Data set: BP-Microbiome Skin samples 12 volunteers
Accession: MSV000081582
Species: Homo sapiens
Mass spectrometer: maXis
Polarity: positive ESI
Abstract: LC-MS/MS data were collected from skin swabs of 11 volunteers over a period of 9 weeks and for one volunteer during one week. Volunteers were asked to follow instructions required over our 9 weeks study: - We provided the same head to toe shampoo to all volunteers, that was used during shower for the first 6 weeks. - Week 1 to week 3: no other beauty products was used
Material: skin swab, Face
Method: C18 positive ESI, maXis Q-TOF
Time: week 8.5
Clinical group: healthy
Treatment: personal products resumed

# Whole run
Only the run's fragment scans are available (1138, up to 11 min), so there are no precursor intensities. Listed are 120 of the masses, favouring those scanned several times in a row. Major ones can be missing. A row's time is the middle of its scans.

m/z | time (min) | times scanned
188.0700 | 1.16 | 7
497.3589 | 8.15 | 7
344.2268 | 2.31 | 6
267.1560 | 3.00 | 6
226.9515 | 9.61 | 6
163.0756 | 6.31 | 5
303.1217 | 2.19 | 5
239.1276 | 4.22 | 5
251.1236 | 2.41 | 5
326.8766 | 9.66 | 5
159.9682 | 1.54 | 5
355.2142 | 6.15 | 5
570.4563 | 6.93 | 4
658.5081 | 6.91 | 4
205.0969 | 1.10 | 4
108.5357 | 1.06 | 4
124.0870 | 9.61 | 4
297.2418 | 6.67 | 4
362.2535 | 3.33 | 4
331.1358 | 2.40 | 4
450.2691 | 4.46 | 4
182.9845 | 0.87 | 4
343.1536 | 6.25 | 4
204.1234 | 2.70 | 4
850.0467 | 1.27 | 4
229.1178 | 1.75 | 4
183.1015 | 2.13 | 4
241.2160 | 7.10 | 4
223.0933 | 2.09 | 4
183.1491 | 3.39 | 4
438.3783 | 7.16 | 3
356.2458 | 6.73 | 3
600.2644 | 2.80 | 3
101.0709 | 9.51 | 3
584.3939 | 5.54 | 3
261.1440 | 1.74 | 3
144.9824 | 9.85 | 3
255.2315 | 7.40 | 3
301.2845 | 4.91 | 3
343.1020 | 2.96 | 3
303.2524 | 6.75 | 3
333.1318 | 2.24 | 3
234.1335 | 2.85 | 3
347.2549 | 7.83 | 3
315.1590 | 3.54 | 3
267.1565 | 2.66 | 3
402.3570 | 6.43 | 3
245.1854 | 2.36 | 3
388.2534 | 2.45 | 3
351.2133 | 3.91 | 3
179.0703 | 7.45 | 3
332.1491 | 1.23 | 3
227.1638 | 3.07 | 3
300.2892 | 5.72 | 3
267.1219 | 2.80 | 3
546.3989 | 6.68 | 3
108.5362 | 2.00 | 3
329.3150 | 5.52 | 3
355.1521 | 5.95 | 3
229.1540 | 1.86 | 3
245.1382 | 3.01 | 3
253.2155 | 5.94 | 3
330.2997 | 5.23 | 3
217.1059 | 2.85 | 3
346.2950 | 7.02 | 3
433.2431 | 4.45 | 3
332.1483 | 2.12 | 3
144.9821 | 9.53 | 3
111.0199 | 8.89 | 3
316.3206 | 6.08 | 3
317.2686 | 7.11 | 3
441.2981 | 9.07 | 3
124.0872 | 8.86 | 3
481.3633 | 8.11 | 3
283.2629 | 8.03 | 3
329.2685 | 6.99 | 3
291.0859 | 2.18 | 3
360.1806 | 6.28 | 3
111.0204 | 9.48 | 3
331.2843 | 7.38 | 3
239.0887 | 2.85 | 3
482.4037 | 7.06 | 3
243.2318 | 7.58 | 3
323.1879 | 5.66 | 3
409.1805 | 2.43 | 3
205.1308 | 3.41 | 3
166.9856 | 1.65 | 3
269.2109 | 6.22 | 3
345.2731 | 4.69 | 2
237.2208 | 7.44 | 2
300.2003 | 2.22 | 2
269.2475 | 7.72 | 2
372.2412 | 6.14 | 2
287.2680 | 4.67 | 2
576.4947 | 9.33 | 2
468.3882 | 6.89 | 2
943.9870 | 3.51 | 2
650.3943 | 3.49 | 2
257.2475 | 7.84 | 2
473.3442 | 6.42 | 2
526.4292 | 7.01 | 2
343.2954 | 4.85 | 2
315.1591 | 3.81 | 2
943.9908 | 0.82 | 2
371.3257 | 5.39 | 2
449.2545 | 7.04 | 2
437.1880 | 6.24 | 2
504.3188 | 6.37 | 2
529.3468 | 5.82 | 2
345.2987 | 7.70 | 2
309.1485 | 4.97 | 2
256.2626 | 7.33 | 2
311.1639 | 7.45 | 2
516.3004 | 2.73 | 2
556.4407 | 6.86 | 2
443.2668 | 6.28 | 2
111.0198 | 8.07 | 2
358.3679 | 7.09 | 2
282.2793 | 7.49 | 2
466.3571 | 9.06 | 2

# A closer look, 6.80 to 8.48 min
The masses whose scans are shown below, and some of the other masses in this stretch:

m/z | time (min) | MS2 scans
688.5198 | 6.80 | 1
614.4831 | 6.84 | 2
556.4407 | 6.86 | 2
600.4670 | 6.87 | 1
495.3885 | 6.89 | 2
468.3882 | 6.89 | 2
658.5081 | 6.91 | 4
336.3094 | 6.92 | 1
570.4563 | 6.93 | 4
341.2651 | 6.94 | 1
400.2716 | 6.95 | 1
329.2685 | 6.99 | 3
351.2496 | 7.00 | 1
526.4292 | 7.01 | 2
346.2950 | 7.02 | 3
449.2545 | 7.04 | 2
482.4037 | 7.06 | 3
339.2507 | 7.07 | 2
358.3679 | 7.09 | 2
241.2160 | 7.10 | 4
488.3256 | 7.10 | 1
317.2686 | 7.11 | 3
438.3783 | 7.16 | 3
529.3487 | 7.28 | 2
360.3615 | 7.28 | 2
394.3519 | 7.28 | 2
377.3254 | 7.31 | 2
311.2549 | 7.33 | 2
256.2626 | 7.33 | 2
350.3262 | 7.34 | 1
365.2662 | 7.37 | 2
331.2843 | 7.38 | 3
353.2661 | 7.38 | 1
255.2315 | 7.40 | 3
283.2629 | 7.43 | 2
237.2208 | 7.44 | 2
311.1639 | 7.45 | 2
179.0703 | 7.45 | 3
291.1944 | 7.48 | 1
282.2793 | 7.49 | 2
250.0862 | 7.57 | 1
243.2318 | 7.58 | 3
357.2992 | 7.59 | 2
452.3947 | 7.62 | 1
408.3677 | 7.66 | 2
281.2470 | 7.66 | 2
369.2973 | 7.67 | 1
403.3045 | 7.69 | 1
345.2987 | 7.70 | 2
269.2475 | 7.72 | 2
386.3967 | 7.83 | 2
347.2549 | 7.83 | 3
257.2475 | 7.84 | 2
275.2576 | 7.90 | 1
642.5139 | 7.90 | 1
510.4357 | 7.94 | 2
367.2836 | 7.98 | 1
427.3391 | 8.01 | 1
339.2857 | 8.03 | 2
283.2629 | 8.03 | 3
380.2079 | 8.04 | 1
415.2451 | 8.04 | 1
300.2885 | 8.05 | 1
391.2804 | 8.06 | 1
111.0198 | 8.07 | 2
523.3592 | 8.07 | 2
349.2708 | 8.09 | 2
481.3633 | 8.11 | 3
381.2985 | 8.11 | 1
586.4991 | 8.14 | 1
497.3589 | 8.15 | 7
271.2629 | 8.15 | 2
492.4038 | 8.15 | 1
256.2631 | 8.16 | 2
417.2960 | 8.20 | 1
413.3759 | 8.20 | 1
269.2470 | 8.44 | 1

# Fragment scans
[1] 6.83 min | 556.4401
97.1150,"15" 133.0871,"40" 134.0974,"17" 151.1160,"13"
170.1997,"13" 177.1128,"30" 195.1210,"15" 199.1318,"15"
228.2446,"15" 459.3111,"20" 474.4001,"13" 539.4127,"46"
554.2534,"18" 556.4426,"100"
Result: Best ion formula, uncertain: C28H62NO9+.
Peaks:
  133.0871 C6H13O3+
  177.1128 C8H17O4+
  195.1210 C8H19O5+
  199.1318 C11H19O3+
  539.4127 C28H59O9+ loss of NH3
  556.4426 precursor

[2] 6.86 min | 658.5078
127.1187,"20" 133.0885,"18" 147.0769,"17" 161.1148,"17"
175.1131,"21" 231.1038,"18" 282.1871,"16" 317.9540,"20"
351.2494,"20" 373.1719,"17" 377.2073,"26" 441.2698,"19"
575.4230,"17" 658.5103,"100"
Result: Best ion formula, uncertain: C33H72NO11+. A better scan would help confirm this. Some main peaks are unassigned, so the spectrum may be mixed.

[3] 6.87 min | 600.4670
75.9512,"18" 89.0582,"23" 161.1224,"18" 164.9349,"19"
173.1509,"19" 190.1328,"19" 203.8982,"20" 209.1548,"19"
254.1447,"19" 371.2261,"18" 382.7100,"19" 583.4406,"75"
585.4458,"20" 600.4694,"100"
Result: Ion formula C30H66NO10+; adduct and structure open. A better scan would help confirm this.

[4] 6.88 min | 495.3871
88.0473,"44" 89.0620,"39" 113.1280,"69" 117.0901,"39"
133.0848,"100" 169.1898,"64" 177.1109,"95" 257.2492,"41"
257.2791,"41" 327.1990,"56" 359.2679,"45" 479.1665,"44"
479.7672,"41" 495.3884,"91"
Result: Best ion formula, uncertain: C26H55O8+. A better scan would help confirm this. Some main peaks are unassigned, so the spectrum may be mixed.

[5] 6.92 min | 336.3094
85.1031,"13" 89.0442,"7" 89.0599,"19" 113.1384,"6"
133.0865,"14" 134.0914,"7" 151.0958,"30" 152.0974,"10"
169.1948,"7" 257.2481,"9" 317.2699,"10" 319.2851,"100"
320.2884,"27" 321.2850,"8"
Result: [M+NH4]+ of C18H38O4; a weak lead is Triethylene Glycol Monododecyl Ether, CCCCCCCCCCCCOCCOCCOCCO or something close to it. A better scan would help confirm this.
Peaks:
  151.0958 C6H15O4+
  169.1948 C12H25+
  257.2481 C16H33O2+
  319.2851 C18H39O4+ loss of NH3

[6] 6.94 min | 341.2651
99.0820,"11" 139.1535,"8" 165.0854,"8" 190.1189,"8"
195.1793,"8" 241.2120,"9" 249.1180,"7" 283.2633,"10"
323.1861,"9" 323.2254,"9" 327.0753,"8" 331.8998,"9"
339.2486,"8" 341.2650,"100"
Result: Comes out with scan 5, and together they fit one molecule, C18H38O4, as [M+NH4]+ there and [M+Na]+ here. That would make the ion C18H38NaO4+.

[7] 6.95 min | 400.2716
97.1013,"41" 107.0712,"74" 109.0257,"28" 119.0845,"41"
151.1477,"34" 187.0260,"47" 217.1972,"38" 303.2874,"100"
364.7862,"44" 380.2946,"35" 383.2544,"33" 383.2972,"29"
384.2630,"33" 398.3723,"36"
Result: Best ion formula, uncertain: C18H42NO6S+. A better scan would help confirm this.

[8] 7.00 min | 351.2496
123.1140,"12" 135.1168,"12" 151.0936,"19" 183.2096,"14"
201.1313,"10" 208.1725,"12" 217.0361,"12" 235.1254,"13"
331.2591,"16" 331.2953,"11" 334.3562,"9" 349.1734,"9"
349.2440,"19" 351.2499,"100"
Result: Ion formula C19H36NaO4+; adduct and structure open. Another ion of the same compound would help confirm this.

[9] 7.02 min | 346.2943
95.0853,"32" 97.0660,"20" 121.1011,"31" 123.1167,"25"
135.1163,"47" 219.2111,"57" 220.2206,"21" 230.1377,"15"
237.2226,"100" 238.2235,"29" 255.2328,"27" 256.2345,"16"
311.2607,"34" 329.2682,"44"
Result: Ion C19H40NO4+, likely [M+NH4]+ of C19H36O4; structure open.
Peaks:
  95.0853 C7H11+
  97.0660 C6H9O+
  121.1011 C9H13+
  123.1167 C9H15+
  135.1163 C10H15+
  219.2111 C16H27+
  237.2226 C16H29O+
  255.2328 C16H31O2+ loss of C3H9NO2
  329.2682 C19H37O4+ loss of NH3

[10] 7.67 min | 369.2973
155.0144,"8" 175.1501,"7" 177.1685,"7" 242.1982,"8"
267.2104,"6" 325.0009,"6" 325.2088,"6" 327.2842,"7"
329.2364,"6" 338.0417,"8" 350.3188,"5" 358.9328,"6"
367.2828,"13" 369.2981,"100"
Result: Best ion formula, uncertain: C20H42NaO4+. Another ion of the same compound would help confirm this.

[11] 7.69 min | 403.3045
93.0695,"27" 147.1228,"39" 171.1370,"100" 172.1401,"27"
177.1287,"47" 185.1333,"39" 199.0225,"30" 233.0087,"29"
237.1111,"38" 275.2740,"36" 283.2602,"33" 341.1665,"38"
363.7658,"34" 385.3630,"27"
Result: Ion formula C22H43O6+; adduct and structure open. A better scan would help confirm this. Some main peaks are unassigned, so the spectrum may be mixed.

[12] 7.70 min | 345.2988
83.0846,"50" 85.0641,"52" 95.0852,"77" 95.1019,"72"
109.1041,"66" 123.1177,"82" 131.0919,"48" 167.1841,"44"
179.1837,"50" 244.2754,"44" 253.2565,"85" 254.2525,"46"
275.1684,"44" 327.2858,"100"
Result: Best ion formula, uncertain: C20H41O4+. Some main peaks are unassigned, so the spectrum may be mixed.

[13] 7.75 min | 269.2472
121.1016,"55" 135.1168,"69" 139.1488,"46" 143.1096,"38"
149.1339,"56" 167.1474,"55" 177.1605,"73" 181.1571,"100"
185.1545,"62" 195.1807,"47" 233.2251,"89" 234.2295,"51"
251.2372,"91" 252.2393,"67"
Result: Tentative formulas, best first: C17H33O2+ 0.86. Assuming C17H33O2+: assigned ions: 251.2372 C17H31O+, 233.2251 C17H29+, 185.1545 C11H21O2+, 181.1571 C12H21O+, 139.1488 C10H19+, 135.1168 C10H15+, 121.1016 C9H13+. Mass differences fit H2O to 251.2372, 2 H2O to 233.2251.

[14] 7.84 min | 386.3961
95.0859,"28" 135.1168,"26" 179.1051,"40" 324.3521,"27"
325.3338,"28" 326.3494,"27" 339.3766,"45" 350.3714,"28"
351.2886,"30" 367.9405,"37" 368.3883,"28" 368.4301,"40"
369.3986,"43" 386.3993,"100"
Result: Best ion formula, uncertain: C24H52NO2+. A better scan would help confirm this.

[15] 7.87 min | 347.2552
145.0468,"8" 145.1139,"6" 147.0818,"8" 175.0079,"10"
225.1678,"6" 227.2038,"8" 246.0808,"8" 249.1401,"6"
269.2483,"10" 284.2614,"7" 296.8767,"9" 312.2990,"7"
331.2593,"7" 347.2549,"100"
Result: Best ion formula, uncertain: C20H36NaO3+. Another ion of the same compound would help confirm this.

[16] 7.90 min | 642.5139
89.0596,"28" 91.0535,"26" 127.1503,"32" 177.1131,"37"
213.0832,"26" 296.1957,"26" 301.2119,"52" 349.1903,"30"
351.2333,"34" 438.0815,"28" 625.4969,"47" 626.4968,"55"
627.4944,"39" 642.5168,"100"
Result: Best ion formula, uncertain: C33H72NO10+. A better scan would help confirm this.

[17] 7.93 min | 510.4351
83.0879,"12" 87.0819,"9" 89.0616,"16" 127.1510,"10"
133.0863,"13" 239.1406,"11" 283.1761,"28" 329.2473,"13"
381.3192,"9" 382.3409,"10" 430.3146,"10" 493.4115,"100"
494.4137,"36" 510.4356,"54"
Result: [M+NH4]+ of C27H56O7; a weak lead is CCCCCCCCCCCCCCCOCCOCCOCCOCCOCCOCCO or something close to it. A better scan would help confirm this.
Peaks:
  283.1761 C12H27O7+
  493.4115 C27H57O7+ loss of NH3
  510.4356 precursor

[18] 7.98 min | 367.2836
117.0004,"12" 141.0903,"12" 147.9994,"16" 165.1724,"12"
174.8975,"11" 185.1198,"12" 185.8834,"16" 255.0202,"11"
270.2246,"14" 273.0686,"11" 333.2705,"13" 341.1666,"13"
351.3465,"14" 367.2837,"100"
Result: Best ion formula, uncertain: C20H40NaO4+. Another ion of the same compound would help confirm this. Some main peaks are unassigned, so the spectrum may be mixed.

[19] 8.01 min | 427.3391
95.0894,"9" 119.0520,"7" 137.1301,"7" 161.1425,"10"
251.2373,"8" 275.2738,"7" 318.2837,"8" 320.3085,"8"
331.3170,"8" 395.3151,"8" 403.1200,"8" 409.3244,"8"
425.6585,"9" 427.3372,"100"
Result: Best ion formula, uncertain: C23H48NaO5+. Another ion of the same compound would help confirm this.

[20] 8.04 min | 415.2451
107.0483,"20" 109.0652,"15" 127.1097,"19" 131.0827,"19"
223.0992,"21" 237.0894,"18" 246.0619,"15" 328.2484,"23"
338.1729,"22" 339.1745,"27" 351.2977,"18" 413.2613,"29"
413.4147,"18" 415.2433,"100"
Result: Best ion formula, uncertain: C23H36NaO5+. Another ion of the same compound would help confirm this. Some main peaks are unassigned, so the spectrum may be mixed.

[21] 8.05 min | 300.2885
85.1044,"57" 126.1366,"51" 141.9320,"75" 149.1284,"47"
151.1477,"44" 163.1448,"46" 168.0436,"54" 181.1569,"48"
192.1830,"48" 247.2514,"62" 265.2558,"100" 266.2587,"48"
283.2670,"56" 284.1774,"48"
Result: Best ion formula, uncertain: C18H38NO2+. Some main peaks are unassigned, so the spectrum may be mixed.

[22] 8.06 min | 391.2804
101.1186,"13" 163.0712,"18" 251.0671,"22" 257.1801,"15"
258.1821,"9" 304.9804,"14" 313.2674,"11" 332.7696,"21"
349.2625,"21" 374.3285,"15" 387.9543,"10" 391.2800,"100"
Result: Best ion formula, uncertain: C22H40NaO4+. Another ion of the same compound would help confirm this. Some main peaks are unassigned, so the spectrum may be mixed.

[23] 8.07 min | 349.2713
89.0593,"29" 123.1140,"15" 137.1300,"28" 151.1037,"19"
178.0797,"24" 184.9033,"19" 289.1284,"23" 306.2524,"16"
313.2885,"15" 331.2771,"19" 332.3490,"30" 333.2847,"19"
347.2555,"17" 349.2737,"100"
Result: Best ion formula, uncertain: C20H38NaO3+. Another ion of the same compound would help confirm this.

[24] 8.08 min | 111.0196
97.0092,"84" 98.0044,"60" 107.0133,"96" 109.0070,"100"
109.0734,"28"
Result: Best ion formula, uncertain: C2H8O3P+. A better scan would help confirm this. Some main peaks are unassigned, so the spectrum may be mixed.

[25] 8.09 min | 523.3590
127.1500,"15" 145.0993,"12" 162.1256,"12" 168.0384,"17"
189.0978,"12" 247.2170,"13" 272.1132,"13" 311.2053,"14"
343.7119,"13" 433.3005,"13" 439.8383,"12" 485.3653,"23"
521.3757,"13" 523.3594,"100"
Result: Best ion formula, uncertain: C28H52NaO7+. Another ion of the same compound would help confirm this.

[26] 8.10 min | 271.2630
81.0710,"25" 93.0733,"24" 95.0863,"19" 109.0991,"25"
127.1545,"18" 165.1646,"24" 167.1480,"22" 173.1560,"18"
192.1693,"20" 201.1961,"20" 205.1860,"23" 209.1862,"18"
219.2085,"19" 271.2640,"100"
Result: Best ion formula, uncertain: C17H35O2+. Some main peaks are unassigned, so the spectrum may be mixed.

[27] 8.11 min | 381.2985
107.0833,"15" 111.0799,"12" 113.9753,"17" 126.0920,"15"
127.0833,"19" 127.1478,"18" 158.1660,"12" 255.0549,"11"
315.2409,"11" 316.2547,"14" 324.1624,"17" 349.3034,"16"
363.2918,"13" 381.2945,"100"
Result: Ion formula C21H42NaO4+; adduct and structure open. Another ion of the same compound would help confirm this.

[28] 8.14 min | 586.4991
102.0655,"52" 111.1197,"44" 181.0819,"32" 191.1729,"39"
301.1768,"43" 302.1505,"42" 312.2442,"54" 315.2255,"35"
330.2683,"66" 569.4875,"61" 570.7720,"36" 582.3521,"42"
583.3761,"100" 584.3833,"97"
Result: Best ion formula, uncertain: C34H68NO6+. A better scan would help confirm this. Some main peaks are unassigned, so the spectrum may be mixed.

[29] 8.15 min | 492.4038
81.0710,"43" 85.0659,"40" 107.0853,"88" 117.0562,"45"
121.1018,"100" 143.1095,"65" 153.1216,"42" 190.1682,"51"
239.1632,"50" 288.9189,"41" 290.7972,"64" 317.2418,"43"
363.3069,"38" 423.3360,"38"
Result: Best ion formula, uncertain: C30H54NO4+. Some main peaks are unassigned, so the spectrum may be mixed.

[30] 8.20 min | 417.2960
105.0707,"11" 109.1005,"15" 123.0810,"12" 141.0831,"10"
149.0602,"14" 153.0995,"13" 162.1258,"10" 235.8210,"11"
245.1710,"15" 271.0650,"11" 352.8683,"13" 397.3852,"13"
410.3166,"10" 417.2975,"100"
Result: Best ion formula, uncertain: C24H42NaO4+. Another ion of the same compound would help confirm this.

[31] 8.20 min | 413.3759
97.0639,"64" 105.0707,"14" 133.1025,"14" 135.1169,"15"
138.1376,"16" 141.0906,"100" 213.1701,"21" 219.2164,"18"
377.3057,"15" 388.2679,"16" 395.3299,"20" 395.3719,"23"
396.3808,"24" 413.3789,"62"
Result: Best ion formula, uncertain: C29H49O+. A better scan would help confirm this. Some main peaks are unassigned, so the spectrum may be mixed.

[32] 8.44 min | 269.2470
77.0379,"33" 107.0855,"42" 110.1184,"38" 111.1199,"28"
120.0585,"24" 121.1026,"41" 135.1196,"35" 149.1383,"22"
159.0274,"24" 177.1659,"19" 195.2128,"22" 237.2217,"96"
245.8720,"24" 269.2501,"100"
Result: Mass differences fit CH4O to 237.2217.

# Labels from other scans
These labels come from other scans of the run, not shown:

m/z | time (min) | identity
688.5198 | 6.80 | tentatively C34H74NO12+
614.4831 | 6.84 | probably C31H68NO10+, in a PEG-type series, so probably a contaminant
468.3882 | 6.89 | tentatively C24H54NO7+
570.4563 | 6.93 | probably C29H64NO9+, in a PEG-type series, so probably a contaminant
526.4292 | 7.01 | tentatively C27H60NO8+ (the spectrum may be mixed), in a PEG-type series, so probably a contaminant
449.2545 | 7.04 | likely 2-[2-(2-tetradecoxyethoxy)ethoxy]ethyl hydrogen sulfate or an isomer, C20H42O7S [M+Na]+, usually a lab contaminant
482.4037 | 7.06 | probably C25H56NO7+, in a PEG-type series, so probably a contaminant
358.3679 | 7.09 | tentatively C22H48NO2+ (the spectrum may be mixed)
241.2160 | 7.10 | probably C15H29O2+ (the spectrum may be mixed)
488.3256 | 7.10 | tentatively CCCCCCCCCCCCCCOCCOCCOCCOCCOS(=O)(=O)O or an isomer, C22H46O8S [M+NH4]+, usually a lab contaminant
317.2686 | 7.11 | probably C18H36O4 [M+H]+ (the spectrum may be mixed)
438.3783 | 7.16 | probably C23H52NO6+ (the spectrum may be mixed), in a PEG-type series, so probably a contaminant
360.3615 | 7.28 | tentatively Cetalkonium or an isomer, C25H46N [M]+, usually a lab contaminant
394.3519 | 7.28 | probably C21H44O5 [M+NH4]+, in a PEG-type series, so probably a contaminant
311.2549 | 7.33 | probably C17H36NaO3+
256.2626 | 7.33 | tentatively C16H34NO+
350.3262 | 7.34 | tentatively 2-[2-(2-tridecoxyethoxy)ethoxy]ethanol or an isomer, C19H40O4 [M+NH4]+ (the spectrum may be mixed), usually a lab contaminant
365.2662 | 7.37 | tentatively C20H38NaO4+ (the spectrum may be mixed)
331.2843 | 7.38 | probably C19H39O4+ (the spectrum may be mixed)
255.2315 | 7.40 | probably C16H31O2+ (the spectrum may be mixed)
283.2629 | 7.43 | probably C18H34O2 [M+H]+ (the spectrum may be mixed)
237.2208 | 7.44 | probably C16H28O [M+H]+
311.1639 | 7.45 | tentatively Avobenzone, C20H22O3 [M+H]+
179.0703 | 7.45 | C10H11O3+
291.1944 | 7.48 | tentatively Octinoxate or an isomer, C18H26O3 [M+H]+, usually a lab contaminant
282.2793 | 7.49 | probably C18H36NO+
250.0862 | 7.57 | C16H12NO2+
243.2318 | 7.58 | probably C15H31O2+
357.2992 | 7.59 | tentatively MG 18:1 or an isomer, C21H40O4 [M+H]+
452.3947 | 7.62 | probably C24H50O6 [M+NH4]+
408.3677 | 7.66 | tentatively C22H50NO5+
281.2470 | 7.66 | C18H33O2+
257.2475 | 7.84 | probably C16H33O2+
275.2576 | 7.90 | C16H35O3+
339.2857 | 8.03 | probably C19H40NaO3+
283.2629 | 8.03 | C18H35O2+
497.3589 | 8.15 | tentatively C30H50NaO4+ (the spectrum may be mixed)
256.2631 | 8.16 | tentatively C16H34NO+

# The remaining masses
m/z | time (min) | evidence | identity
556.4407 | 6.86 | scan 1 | tentatively C28H62NO9+
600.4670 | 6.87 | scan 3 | probably C30H66NO10+
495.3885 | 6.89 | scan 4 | tentatively C26H55O8+ (the spectrum may be mixed)
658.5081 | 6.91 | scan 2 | tentatively C33H72NO11+ (the spectrum may be mixed), in a PEG-type series, so probably a contaminant
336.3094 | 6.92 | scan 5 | tentatively Triethylene Glycol Monododecyl Ether or an isomer, C18H38O4 [M+NH4]+, usually a lab contaminant
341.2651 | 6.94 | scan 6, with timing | probably [M+Na]+ of the molecule that gives 336.3094 (tentatively Triethylene Glycol Monododecyl Ether or an isomer), usually a lab contaminant
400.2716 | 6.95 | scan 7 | tentatively C18H42NO6S+
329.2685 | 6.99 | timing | probably [M+H]+ of the molecule that gives 346.2950 (C19H36O4)
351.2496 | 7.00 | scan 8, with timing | probably [M+Na]+ of the molecule that gives 346.2950 (C19H36O4)
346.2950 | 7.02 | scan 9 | probably C19H36O4 [M+NH4]+
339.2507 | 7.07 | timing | probably [M+Na]+ of the molecule that gives 317.2686 (C18H36O4)
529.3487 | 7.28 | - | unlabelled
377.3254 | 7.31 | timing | probably [M+H]+ of the molecule that gives 394.3519 (C21H44O5), in a PEG-type series, so probably a contaminant
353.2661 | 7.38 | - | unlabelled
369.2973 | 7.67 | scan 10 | tentatively C20H42NaO4+
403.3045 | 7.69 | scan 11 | probably C22H43O6+ (the spectrum may be mixed)
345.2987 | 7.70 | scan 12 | tentatively C20H41O4+ (the spectrum may be mixed)
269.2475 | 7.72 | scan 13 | unlabelled
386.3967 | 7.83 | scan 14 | tentatively C24H52NO2+
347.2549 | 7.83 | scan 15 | tentatively C20H36NaO3+
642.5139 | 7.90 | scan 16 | tentatively C33H72NO10+
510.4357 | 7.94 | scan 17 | tentatively CCCCCCCCCCCCCCCOCCOCCOCCOCCOCCOCCO or an isomer, C27H56O7 [M+NH4]+, usually a lab contaminant
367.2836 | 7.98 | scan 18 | tentatively C20H40NaO4+ (the spectrum may be mixed)
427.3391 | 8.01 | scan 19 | tentatively C23H48NaO5+
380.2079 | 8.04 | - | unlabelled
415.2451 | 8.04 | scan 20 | tentatively C23H36NaO5+ (the spectrum may be mixed)
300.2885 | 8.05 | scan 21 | tentatively C18H38NO2+ (the spectrum may be mixed)
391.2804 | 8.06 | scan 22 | tentatively C22H40NaO4+ (the spectrum may be mixed)
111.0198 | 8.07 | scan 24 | tentatively C2H8O3P+ (the spectrum may be mixed)
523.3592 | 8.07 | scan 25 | tentatively C28H52NaO7+
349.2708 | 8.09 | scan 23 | tentatively C20H38NaO3+
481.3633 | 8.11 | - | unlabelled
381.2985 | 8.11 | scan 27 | probably C21H42NaO4+
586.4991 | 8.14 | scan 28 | tentatively C34H68NO6+ (the spectrum may be mixed)
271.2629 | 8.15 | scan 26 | tentatively C17H35O2+ (the spectrum may be mixed)
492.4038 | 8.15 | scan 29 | tentatively C30H54NO4+ (the spectrum may be mixed)
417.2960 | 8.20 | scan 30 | tentatively C24H42NaO4+
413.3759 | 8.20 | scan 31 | tentatively C29H49O+ (the spectrum may be mixed)
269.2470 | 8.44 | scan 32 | unlabelled

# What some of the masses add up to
- At 6.92 min, 2 masses probably come from one molecule, tentatively Triethylene Glycol Monododecyl Ether or an isomer (C18H38O4), usually a lab contaminant: 336.3094 [M+NH4]+ and 341.2651 [M+Na]+.
- At 7.02 min, 3 masses probably come from one molecule, C19H36O4: 346.2950 [M+NH4]+, 329.2685 [M+H]+ and 351.2496 [M+Na]+.
- At 7.11 min, 2 masses probably come from one molecule, C18H36O4: 317.2686 [M+H]+ and 339.2507 [M+Na]+.
- At 7.28 min, 2 masses probably come from one molecule, C21H44O5, in a PEG-type series, so probably a contaminant: 394.3519 [M+NH4]+ and 377.3254 [M+H]+.